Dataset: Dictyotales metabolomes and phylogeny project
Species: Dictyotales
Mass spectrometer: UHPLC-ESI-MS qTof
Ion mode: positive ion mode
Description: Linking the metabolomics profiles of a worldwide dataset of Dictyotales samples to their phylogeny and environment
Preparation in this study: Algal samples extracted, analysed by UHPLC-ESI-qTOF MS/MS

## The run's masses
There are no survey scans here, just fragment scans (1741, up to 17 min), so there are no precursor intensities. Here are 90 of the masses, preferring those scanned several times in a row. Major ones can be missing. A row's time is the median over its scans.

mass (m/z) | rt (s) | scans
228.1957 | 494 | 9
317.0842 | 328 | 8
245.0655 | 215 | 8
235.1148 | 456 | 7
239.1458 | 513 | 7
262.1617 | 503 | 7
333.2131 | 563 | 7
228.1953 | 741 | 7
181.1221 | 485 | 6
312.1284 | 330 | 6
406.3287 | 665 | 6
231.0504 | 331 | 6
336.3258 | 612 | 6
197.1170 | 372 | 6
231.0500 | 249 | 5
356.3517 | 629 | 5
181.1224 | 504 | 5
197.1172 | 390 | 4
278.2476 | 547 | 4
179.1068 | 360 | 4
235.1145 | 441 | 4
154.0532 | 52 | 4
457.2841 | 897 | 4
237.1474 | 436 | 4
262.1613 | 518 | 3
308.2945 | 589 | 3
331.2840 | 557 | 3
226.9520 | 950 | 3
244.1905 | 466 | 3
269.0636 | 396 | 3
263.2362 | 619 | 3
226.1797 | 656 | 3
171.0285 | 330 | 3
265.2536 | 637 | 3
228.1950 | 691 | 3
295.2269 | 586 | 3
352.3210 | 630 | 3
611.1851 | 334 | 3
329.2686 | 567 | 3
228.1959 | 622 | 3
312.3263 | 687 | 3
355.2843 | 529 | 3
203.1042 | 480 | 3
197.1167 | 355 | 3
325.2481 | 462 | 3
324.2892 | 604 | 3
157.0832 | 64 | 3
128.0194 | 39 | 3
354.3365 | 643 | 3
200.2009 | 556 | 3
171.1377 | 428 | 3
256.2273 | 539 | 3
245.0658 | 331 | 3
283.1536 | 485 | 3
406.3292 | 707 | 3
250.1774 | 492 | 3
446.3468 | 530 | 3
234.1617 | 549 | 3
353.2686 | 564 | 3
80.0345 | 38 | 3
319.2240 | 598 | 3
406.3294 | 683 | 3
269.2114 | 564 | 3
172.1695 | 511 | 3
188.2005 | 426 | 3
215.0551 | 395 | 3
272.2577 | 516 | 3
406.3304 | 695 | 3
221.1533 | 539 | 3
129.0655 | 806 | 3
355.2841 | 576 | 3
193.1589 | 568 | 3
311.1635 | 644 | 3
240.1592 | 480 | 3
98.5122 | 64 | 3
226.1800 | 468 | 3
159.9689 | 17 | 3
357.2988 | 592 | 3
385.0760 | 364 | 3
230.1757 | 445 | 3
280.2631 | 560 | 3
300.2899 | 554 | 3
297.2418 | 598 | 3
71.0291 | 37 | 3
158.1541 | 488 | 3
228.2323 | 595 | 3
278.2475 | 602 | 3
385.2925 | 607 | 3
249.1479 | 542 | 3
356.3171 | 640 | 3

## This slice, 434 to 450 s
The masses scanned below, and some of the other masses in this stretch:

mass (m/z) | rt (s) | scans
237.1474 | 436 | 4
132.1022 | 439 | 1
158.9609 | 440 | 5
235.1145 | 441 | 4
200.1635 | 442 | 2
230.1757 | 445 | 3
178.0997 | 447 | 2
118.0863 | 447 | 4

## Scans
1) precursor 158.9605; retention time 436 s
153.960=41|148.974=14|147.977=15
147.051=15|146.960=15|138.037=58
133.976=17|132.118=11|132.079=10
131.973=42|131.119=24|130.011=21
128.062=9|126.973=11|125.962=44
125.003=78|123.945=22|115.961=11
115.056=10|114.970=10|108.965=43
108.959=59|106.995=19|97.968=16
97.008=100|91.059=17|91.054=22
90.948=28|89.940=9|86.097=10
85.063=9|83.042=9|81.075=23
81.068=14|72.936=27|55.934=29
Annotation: Reads as inorganic or metal-containing ion. This scan alone may not settle the call.

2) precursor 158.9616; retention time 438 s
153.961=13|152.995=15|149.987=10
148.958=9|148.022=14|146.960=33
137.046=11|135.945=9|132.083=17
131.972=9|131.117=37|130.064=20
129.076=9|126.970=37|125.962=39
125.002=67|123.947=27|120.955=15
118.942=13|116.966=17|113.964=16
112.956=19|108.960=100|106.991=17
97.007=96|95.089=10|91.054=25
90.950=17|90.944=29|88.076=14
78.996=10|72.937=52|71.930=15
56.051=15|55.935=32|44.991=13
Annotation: Reads as salt cluster ion.

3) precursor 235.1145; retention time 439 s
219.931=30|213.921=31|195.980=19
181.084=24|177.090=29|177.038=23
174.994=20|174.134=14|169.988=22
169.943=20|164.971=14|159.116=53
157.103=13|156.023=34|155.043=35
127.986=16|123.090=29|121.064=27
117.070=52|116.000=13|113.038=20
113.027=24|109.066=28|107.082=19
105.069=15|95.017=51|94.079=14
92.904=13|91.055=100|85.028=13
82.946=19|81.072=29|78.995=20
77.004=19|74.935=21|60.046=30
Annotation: Mass differences fit 3 H2O to 181.084. By mass alone: 117.070 C9H9+, 109.066 C7H9O+, 91.055 C7H7+.

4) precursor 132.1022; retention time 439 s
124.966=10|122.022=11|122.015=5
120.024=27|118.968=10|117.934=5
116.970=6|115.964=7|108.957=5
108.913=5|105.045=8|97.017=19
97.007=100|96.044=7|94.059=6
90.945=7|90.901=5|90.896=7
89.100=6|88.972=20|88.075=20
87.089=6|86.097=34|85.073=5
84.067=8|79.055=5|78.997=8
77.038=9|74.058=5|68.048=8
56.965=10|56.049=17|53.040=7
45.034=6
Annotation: Tentative composition C6H14NO2+.

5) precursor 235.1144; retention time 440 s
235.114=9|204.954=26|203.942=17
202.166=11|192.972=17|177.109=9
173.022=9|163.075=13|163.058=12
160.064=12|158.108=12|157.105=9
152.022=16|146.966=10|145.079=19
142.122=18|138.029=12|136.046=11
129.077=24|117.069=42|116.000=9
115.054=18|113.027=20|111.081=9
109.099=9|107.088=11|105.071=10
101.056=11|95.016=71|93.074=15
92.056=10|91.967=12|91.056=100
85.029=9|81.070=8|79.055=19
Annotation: By mass alone: 115.054 C9H7+, 111.081 C7H11O+, 81.070 C6H9+.

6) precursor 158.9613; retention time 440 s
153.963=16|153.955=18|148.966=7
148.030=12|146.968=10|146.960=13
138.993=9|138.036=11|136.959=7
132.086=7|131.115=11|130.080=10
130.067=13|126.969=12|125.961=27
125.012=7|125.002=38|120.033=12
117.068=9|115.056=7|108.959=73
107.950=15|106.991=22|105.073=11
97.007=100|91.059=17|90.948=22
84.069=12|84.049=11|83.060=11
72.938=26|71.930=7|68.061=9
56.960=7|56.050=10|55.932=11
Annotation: Reads as salt cluster ion.

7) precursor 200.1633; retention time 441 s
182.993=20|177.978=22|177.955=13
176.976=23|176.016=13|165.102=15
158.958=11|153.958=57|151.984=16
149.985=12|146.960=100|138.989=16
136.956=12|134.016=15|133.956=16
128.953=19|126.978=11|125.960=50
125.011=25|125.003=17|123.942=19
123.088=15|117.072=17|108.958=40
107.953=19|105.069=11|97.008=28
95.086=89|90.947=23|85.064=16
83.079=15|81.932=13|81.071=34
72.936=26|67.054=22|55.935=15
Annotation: Tentative composition C11H22NO2+. This scan alone may not settle the call. Some main peaks are unassigned, so the spectrum may be mixed.

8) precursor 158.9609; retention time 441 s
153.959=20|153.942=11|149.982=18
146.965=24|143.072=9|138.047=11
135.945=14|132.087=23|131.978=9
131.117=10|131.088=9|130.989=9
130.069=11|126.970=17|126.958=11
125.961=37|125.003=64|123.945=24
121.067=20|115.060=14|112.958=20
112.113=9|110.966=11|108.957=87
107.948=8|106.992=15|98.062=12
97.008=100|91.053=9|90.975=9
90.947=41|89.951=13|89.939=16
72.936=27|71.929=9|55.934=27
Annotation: Reads as inorganic or metal-containing ion.

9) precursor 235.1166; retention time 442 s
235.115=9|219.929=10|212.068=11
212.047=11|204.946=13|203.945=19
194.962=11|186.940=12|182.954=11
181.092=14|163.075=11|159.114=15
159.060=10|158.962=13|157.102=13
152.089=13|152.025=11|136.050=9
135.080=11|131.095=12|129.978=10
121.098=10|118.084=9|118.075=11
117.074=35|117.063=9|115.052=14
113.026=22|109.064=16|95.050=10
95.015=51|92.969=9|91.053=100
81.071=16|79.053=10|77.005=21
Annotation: By mass alone: 81.071 C6H9+.

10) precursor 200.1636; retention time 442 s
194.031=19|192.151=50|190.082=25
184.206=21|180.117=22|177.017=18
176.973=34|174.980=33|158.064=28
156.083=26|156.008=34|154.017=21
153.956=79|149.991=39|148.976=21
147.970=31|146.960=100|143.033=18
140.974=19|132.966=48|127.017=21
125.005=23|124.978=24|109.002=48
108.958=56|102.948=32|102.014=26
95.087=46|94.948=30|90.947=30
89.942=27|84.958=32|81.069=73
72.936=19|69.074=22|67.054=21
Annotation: Tentative composition C11H22NO2+. Some main peaks are unassigned, so the spectrum may be mixed.

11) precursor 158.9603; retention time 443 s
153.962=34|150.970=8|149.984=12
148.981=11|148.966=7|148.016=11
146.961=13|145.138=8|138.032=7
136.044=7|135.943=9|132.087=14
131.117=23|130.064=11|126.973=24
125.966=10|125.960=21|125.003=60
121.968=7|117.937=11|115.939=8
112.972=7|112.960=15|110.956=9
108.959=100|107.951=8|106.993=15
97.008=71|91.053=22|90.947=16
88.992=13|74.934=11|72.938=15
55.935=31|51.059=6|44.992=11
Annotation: Reads as inorganic or metal-containing ion. This scan alone may not settle the call.

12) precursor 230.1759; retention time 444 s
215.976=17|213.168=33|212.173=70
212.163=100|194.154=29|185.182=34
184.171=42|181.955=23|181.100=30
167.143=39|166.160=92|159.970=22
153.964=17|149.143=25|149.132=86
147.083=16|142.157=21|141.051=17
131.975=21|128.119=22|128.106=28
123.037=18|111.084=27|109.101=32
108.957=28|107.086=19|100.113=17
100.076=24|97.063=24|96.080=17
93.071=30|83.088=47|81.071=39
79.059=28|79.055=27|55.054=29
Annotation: Tentative composition C12H24NO3+.

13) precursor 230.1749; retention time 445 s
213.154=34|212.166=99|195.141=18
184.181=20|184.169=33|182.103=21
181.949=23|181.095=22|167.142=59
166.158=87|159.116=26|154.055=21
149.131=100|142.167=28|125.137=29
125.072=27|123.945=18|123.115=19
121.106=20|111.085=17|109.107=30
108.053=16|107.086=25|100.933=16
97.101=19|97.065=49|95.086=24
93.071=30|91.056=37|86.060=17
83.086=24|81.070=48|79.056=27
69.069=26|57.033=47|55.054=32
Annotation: Ion formula C12H24NO3+; adduct and structure open.

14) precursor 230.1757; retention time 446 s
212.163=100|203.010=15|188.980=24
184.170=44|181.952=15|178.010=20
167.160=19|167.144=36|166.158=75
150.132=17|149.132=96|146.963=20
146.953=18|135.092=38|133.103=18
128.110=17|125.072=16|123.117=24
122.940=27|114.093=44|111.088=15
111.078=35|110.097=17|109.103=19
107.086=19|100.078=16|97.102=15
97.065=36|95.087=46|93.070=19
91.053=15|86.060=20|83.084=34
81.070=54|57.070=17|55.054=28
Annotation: Tentative composition C12H24NO3+.

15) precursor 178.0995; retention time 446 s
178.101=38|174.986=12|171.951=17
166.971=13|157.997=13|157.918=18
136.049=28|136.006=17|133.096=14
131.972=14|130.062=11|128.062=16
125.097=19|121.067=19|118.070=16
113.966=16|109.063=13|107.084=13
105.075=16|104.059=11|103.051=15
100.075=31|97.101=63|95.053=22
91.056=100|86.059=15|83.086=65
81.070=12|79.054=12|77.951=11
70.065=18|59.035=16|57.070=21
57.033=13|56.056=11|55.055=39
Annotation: Tentative composition C8H17ClNO+. The call may need more than this one scan.

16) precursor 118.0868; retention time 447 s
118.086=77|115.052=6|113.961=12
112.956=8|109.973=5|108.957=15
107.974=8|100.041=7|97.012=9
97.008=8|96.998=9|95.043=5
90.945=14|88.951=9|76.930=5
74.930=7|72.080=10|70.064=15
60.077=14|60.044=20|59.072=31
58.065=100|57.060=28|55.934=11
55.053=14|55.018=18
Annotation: Ion formula C5H12NO2+; adduct and structure open. This scan alone may not settle the call.
Assigned peaks: 55.018 C3H3O+; 58.065 C3H8N+; 60.044 C2H6NO+; 72.080 C4H10N+; 118.086 precursor

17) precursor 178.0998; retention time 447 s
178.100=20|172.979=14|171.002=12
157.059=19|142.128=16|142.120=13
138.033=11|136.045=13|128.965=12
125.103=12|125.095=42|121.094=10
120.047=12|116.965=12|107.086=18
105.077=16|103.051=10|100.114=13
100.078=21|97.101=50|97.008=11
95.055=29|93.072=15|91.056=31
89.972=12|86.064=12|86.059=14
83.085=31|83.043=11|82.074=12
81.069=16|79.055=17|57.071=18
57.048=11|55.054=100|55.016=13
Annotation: Tentative composition C8H17ClNO+. The call may need more than this one scan. Some main peaks are unassigned, so the spectrum may be mixed.

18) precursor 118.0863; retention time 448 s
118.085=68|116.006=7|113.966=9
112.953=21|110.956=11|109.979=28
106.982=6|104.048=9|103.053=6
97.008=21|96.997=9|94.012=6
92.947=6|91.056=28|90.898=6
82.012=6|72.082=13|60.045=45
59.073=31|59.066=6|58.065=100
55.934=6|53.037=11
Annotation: Ion formula C5H12NO2+; adduct and structure open.
Assigned peaks: 58.065 C3H8N+; 60.045 C2H6NO+; 72.082 C4H10N+; 118.085 precursor

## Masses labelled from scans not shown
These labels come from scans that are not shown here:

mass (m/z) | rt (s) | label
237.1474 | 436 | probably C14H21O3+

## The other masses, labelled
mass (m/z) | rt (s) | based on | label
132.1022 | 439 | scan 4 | tentatively C6H14NO2+
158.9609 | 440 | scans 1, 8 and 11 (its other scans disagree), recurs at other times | probably an inorganic or metal-containing ion (perhaps background, or a peak's tail)
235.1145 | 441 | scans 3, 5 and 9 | unknown
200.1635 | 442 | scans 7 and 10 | tentatively C11H22NO2+ (the spectrum may be mixed)
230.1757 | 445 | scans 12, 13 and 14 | tentatively C12H24NO3+
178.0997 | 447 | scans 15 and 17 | tentatively C8H17ClNO+
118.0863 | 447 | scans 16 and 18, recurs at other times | probably C5H12NO2+ (perhaps background, or a peak's tail)